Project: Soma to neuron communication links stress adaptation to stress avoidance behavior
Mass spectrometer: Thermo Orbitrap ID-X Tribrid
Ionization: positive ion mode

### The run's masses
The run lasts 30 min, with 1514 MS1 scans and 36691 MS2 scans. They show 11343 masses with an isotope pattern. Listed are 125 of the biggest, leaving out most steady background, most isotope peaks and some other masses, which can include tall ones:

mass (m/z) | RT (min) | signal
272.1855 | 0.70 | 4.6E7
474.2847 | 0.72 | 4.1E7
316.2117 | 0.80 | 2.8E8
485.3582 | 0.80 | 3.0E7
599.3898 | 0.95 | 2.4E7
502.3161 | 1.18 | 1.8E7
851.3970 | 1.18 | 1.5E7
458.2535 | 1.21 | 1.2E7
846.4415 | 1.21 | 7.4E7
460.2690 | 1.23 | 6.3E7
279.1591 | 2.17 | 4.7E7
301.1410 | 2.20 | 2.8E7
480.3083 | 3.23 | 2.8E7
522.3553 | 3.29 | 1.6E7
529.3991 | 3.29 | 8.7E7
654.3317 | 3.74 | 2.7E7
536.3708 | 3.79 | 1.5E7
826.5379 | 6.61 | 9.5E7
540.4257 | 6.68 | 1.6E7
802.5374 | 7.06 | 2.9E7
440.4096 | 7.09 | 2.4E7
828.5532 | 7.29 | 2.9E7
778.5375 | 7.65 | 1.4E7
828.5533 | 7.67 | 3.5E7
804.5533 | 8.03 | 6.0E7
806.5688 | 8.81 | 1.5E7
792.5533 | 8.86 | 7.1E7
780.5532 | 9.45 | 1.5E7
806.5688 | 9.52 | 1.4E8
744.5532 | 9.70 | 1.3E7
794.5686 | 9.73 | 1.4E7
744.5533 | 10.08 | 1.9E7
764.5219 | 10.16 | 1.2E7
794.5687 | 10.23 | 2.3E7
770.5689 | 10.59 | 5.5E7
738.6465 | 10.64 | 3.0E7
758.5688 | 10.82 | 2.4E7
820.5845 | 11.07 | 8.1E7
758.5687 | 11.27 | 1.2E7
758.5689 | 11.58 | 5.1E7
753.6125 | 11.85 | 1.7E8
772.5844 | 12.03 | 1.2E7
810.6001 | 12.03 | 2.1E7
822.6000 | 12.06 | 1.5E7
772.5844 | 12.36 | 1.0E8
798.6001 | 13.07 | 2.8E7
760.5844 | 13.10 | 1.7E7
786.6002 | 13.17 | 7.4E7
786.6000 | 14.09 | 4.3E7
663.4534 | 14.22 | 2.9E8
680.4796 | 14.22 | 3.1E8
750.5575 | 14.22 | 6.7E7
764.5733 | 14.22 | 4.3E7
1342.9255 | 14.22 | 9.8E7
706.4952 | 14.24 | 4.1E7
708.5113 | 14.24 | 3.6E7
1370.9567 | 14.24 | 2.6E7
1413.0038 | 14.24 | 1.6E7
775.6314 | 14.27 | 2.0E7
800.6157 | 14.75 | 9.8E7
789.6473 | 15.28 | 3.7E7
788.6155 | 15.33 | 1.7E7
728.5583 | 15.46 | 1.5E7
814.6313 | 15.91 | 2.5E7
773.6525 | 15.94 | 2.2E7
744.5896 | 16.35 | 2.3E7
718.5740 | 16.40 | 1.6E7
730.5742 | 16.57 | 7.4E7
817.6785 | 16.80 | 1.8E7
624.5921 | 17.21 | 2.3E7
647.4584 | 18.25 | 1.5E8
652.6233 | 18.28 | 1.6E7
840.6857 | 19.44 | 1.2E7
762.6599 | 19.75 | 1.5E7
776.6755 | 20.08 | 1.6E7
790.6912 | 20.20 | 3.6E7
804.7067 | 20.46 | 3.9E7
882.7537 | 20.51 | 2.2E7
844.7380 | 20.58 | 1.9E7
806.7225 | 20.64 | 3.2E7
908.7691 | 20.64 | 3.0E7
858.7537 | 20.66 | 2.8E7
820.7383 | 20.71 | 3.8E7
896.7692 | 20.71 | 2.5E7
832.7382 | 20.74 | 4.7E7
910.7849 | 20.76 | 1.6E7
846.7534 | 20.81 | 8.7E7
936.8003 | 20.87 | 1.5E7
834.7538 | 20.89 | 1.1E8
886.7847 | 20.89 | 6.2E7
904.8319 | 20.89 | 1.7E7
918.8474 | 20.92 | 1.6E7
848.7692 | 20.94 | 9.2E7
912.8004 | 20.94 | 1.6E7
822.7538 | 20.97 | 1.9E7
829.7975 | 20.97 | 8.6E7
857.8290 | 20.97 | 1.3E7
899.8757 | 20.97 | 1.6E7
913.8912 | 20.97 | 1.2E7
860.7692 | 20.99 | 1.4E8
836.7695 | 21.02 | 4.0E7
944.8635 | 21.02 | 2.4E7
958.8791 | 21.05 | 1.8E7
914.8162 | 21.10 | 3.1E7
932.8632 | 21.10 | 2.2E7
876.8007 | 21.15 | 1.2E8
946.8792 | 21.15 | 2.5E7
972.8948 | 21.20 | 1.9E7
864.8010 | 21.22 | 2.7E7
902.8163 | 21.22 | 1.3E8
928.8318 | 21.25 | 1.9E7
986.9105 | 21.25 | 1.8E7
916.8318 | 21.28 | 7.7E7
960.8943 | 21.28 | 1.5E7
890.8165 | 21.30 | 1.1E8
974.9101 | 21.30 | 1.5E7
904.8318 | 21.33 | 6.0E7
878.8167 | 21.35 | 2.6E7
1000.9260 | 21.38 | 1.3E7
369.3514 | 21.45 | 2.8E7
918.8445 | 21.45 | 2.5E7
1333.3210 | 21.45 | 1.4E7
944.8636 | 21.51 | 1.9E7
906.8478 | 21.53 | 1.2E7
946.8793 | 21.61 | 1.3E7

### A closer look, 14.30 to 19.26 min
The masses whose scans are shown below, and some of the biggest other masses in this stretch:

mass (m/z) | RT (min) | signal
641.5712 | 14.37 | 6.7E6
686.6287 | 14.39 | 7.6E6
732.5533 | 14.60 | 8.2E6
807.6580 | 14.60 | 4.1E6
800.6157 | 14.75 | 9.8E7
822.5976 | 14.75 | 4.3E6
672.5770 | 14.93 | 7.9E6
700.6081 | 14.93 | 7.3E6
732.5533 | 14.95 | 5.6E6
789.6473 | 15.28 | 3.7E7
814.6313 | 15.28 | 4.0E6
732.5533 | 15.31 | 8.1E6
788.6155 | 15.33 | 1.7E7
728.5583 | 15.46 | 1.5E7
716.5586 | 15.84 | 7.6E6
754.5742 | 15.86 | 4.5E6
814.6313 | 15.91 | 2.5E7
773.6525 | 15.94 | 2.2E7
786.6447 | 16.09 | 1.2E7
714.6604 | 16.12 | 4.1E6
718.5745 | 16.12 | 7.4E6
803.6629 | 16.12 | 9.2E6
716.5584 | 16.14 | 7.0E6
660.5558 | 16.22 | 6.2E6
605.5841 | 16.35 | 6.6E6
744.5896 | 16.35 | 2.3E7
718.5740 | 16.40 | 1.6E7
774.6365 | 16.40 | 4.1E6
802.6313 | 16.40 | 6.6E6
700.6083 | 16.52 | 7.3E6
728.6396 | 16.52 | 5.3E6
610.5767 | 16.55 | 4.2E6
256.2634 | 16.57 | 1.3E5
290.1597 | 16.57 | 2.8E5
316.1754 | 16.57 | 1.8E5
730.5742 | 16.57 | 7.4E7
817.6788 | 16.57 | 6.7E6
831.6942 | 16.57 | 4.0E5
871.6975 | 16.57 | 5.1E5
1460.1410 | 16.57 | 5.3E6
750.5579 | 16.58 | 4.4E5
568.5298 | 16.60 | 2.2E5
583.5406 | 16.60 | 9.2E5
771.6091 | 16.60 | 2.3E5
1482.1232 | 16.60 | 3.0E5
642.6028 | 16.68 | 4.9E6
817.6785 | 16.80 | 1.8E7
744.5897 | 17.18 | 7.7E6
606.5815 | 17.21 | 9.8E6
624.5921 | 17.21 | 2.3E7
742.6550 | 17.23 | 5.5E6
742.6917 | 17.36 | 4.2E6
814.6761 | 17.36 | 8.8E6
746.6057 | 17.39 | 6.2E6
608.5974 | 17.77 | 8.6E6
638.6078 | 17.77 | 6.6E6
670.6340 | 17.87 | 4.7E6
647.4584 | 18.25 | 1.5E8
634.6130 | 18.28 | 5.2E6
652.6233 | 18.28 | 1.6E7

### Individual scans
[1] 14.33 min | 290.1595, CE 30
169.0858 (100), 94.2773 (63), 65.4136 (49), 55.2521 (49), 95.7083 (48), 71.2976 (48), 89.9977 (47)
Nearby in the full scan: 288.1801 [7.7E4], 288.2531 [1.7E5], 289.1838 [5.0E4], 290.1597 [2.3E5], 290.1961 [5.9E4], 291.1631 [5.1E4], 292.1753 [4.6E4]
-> Ion formula C13H24NO6+; adduct and structure open. This scan alone may not settle the call. Some main peaks are unassigned, so the spectrum may be mixed.

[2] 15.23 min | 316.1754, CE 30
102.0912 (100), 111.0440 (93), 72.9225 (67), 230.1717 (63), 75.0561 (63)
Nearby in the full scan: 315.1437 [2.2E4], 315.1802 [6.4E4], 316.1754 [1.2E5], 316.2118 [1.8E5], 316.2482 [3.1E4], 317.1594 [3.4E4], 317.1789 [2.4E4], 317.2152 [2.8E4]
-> Ion formula C15H26NO6+; adduct and structure open. This ion alone may not settle the call.
Peak formulas, by exact mass:
  111.0440 C6H7O2+
  102.0912 C5H12NO+

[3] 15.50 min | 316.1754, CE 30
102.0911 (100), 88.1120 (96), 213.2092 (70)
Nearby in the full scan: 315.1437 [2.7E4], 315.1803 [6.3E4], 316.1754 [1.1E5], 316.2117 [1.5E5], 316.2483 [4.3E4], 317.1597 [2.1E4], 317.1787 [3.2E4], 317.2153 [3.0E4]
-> Best ion formula, uncertain: C15H26NO6+. This scan alone may not settle the call. The spectrum may be mixed.
Peak formulas, by exact mass:
  102.0911 C5H12NO+
  88.1120 C5H14N+

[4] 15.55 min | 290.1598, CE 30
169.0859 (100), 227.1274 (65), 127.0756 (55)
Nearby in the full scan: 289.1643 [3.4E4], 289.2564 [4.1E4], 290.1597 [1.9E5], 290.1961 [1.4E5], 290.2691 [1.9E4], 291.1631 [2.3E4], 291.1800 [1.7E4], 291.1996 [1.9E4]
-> Ion C13H24NO6+, likely [M+NH4]+ of C13H20O6; structure open.
Peak formulas, by exact mass:
  227.1274 C12H19O4+ (CH5NO2 lost)
  169.0859 C9H13O3+
  127.0756 C7H11O2+

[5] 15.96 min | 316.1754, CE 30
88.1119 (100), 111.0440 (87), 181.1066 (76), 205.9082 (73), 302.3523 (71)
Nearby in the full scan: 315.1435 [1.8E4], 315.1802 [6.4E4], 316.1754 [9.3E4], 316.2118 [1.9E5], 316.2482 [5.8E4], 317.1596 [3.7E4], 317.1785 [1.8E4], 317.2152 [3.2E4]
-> Best ion formula, uncertain: C15H26NO6+. The spectrum may be mixed.
Peak formulas, by exact mass:
  181.1066 C7H17O5+
  111.0440 C6H7O2+
  88.1119 C5H14N+

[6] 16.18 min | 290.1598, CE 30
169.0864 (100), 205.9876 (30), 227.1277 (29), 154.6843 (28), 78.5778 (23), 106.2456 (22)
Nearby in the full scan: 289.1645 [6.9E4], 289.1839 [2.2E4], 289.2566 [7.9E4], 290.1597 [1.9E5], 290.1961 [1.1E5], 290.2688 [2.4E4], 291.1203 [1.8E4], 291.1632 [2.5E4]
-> Ion formula C13H24NO6+; adduct and structure open.
Peak formulas, by exact mass:
  227.1277 C12H19O4+ (CH5NO2 lost)
  169.0864 C9H13O3+
Structure candidates for C13H23NO6 [M+H]+, most likely first:
  0.25 diethyl 2-[(2S)-4-methyl-1-nitropentan-2-yl]propanedioate, CCOC(=O)C(C(=O)OCC)C(CC(C)C)C[N+](=O)[O-]
  0.75 something else

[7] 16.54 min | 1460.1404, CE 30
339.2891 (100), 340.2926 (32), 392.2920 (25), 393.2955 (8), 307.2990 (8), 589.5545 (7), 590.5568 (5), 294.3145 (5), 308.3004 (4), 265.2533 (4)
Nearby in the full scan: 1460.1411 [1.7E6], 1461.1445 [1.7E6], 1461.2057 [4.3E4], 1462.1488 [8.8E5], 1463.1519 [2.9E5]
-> Probably PE O-36:2, C41H80NO7P, as [2M+H]+. This ion alone may not settle the call.
Peak formulas, by exact mass:
  392.2920 C20H43NO4P+
  339.2891 C21H39O3+
  307.2990 C21H39O+
  294.3145 C20H40N+

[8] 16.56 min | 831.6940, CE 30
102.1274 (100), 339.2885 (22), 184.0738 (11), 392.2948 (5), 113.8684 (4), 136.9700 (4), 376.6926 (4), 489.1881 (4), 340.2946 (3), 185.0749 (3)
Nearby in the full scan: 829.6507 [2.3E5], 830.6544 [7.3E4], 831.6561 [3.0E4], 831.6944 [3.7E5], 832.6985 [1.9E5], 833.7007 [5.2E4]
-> Ion C47H96N2O7P+, likely [M+H]+ of C47H95N2O7P; structure open. This scan alone may not settle the call.
Peak formulas, by exact mass:
  392.2948 C27H38NO+
  339.2885 C21H39O3+
  184.0738 C5H15NO4P+
  102.1274 C6H16N+

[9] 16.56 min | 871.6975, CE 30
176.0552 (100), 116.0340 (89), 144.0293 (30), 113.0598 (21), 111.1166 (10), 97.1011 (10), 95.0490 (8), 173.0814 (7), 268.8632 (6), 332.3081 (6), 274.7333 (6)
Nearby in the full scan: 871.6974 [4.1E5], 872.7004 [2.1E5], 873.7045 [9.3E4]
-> Low-mass fragments fit 173.0814 C9H9N4+, 144.0293 C5H6NO4+, 116.0340 C4H6NO3+, 113.0598 C6H9O2+, 111.1166 C8H15+, 97.1011 C7H13+, 95.0490 C6H7O+.

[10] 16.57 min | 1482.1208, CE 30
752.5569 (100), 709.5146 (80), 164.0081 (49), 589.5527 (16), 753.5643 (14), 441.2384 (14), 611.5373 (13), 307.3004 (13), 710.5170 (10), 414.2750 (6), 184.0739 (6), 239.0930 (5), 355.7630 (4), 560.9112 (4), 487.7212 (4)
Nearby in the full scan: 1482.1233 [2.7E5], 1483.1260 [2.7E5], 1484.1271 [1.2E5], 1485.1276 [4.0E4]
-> Elutes with scan 7, and the two masses fit one molecule, C41H80NO7P, as [2M+H]+ there and [2M+Na]+ here. The ion is then C82H160N2NaO14P2+.

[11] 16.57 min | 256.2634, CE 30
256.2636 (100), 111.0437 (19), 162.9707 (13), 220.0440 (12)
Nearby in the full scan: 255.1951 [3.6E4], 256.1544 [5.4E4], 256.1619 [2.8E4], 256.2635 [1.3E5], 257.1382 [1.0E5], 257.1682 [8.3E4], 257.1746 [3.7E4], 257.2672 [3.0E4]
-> Best ion formula, uncertain: C16H34NO+. Possibly formed in the source.

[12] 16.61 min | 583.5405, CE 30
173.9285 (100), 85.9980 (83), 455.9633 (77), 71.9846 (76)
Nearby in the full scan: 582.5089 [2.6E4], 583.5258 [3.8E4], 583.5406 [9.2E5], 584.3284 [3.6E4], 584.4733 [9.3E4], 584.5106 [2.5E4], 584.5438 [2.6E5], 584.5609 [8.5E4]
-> Reads as inorganic or metal-containing ion.

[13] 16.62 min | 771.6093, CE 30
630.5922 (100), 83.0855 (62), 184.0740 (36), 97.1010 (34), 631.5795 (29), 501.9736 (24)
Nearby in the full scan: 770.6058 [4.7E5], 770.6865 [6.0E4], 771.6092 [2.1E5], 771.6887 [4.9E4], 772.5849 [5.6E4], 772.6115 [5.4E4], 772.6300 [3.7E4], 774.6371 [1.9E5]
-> Best ion formula, uncertain: C44H85NO7P+. Likely class: Glycerophospholipids. What was isolated is the M+1 isotope of that ion.

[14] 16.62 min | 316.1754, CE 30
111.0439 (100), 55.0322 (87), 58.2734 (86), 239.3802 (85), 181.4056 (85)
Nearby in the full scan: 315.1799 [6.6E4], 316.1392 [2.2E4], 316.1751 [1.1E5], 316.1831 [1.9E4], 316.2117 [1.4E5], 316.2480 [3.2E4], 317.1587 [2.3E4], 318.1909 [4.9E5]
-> Best ion formula, uncertain: C15H26NO6+. This ion alone may not settle the call. Some main peaks are unassigned, so the spectrum may be mixed. The spectrum may be mixed.

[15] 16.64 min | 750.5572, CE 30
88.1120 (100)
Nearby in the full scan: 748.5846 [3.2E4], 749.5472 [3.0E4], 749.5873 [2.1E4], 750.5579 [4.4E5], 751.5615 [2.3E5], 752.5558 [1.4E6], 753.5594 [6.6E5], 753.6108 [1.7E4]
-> Low-mass fragments fit 88.1120 C5H14N+. Ranked ion formulas (unconfirmed): C49H72N3O3+, score 0.11.

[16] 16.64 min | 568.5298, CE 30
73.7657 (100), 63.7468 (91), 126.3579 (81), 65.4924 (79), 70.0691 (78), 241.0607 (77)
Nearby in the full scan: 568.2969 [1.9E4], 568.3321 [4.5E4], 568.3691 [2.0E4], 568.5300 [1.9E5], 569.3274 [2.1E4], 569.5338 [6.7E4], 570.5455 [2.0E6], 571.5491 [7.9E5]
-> Best ion formula, uncertain: C35H70NO4+. This ion alone may not settle the call. Some main peaks are unassigned, so the spectrum may be mixed.

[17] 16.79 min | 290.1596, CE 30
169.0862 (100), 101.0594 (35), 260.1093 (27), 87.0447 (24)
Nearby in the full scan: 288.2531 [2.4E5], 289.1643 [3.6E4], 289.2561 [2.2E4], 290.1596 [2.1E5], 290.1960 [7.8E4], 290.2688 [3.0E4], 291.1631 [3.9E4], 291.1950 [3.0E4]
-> Best ion formula, uncertain: C13H24NO6+.
Peak formulas, by exact mass:
  169.0862 C9H13O3+
  101.0594 C5H9O2+
  87.0447 C4H7O2+

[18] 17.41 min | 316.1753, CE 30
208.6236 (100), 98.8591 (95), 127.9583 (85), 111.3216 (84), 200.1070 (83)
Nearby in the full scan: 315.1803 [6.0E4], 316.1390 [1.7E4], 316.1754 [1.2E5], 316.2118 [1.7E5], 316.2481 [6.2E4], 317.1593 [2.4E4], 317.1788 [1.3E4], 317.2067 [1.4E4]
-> Best ion formula, uncertain: C15H26NO6+. This ion alone may not settle the call. Some main peaks are unassigned, so the spectrum may be mixed. The spectrum may be mixed.

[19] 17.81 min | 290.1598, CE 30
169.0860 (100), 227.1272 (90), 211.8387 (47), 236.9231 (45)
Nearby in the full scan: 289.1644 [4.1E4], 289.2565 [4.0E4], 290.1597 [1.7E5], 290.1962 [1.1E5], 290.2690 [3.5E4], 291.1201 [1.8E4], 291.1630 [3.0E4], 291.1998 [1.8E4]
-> Best ion formula, uncertain: C13H24NO6+.
Peak formulas, by exact mass:
  227.1272 C12H19O4+ (CH5NO2 lost)
  169.0860 C9H13O3+

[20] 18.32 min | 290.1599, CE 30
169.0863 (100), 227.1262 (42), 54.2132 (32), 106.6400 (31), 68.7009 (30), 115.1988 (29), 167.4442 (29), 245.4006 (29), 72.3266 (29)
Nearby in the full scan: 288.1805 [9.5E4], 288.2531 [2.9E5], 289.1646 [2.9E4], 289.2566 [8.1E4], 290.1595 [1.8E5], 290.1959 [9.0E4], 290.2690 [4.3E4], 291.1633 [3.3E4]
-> Best ion formula, uncertain: C13H24NO6+. This scan alone may not settle the call. Some main peaks are unassigned, so the spectrum may be mixed.

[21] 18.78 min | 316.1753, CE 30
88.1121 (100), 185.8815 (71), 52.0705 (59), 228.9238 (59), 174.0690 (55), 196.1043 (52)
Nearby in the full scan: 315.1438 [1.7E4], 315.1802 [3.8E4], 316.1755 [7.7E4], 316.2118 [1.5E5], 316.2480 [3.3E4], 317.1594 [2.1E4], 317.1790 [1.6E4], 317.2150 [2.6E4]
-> Best ion formula, uncertain: C15H26NO6+. This ion alone may not settle the call. Some main peaks are unassigned, so the spectrum may be mixed. The spectrum may be mixed.

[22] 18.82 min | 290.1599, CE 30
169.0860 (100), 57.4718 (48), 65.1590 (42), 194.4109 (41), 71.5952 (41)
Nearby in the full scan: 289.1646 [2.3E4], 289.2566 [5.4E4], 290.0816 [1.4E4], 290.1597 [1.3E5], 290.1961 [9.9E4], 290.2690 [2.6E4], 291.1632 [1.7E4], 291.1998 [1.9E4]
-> Best ion formula, uncertain: C13H24NO6+. This scan alone may not settle the call. The spectrum may be mixed.

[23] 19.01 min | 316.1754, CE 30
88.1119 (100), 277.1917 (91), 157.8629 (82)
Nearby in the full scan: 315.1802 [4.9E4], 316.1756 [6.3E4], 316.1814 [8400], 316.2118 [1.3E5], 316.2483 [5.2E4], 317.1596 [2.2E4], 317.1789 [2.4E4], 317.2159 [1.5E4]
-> Best ion formula, uncertain: C15H26NO6+. This ion alone may not settle the call. The spectrum may be mixed.

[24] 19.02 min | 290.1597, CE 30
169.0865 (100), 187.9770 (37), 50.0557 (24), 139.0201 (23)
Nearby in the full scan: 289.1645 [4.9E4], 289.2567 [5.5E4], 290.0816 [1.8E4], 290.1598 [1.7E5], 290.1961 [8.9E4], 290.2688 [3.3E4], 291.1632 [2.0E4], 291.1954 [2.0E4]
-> Best ion formula, uncertain: C13H24NO6+.
Peak formulas, by exact mass:
  169.0865 C9H13O3+

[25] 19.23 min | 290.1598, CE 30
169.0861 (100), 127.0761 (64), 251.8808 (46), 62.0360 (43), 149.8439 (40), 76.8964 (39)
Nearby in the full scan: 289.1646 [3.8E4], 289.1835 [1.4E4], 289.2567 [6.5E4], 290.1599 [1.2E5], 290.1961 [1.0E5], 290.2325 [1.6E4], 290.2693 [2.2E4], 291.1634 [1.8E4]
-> Ion formula C13H24NO6+; adduct and structure open. This scan alone may not settle the call. The spectrum may be mixed.
Peak formulas, by exact mass:
  169.0861 C9H13O3+
  127.0761 C7H11O2+

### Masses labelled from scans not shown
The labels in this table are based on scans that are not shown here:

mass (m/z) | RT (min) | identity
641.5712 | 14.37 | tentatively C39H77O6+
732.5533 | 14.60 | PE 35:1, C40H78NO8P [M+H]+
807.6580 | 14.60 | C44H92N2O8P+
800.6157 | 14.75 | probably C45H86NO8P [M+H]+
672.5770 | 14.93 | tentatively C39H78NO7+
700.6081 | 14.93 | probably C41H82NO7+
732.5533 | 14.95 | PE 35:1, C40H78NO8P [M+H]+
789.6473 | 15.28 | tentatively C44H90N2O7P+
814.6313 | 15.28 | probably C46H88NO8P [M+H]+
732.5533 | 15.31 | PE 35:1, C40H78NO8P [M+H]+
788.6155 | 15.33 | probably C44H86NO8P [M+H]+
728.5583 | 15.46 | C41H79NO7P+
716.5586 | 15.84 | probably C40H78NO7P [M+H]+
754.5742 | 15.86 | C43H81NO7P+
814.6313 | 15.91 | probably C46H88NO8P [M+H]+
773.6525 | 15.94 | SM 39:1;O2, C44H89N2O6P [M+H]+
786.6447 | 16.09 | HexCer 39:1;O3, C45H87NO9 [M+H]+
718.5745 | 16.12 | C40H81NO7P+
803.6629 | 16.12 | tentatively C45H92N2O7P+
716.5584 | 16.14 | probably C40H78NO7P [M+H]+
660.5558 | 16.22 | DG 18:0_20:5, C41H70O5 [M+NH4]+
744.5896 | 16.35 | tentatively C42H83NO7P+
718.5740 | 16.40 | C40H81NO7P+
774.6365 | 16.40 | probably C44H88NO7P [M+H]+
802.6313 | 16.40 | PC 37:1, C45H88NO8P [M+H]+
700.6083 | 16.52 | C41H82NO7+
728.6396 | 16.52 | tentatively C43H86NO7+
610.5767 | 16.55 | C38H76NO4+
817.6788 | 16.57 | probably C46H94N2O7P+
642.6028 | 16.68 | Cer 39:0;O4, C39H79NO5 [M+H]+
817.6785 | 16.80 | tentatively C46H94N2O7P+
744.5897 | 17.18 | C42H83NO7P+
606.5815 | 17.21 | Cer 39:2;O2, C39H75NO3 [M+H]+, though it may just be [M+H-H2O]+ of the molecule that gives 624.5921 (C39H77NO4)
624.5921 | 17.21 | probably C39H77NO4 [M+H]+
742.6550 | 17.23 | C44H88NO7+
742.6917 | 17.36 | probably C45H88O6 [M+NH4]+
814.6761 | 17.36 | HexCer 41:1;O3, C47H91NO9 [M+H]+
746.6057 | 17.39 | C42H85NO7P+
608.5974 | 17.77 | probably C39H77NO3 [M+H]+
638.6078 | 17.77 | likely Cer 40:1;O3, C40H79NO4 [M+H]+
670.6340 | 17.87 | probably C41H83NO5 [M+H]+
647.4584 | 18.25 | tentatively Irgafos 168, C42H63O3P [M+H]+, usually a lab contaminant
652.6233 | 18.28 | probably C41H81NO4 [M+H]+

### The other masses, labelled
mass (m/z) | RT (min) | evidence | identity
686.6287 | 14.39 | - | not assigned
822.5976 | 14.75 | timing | probably [M+Na]+ of the molecule that gives 800.6157 (C45H86NO8P)
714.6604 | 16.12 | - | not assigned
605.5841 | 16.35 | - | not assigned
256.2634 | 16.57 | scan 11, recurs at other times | tentatively C16H34NO+ (perhaps background, or a peak's tail)
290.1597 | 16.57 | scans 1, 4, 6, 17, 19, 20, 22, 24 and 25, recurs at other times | probably C13H20O6 [M+NH4]+ (perhaps background, or a peak's tail)
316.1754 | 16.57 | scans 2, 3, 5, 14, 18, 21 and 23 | probably C15H26NO6+
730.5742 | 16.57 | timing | probably [M+H]+ of the molecule that gives 1460.1410 (likely PE O-36:2)
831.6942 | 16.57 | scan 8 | probably C47H95N2O7P [M+H]+
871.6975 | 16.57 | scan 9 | not assigned
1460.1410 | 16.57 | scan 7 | likely PE O-36:2, C41H80NO7P [2M+H]+
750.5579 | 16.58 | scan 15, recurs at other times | not assigned (perhaps background, or a peak's tail)
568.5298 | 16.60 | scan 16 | tentatively C35H70NO4+ (the spectrum may be mixed)
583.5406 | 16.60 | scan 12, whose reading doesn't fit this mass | not assigned
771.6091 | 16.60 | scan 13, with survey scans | probably an isotope peak of 770.6057
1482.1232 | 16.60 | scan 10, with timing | probably [2M+Na]+ of the molecule that gives 1460.1410 (likely PE O-36:2)
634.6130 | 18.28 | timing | probably [M+H-H2O]+ of the molecule that gives 652.6233 (C41H81NO4)

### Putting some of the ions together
- At 14.75 min, 2 masses probably come from one molecule, C45H86NO8P: 800.6157 [M+H]+ and 822.5976 [M+Na]+.
- At 16.57 min, 3 masses probably come from one molecule, likely PE O-36:2 (C41H80NO7P): 1460.1410 [2M+H]+, 730.5742 [M+H]+ and 1482.1232 [2M+Na]+.
- At 18.28 min, 2 masses probably come from one molecule, C41H81NO4: 652.6233 [M+H]+ and 634.6130 [M+H-H2O]+.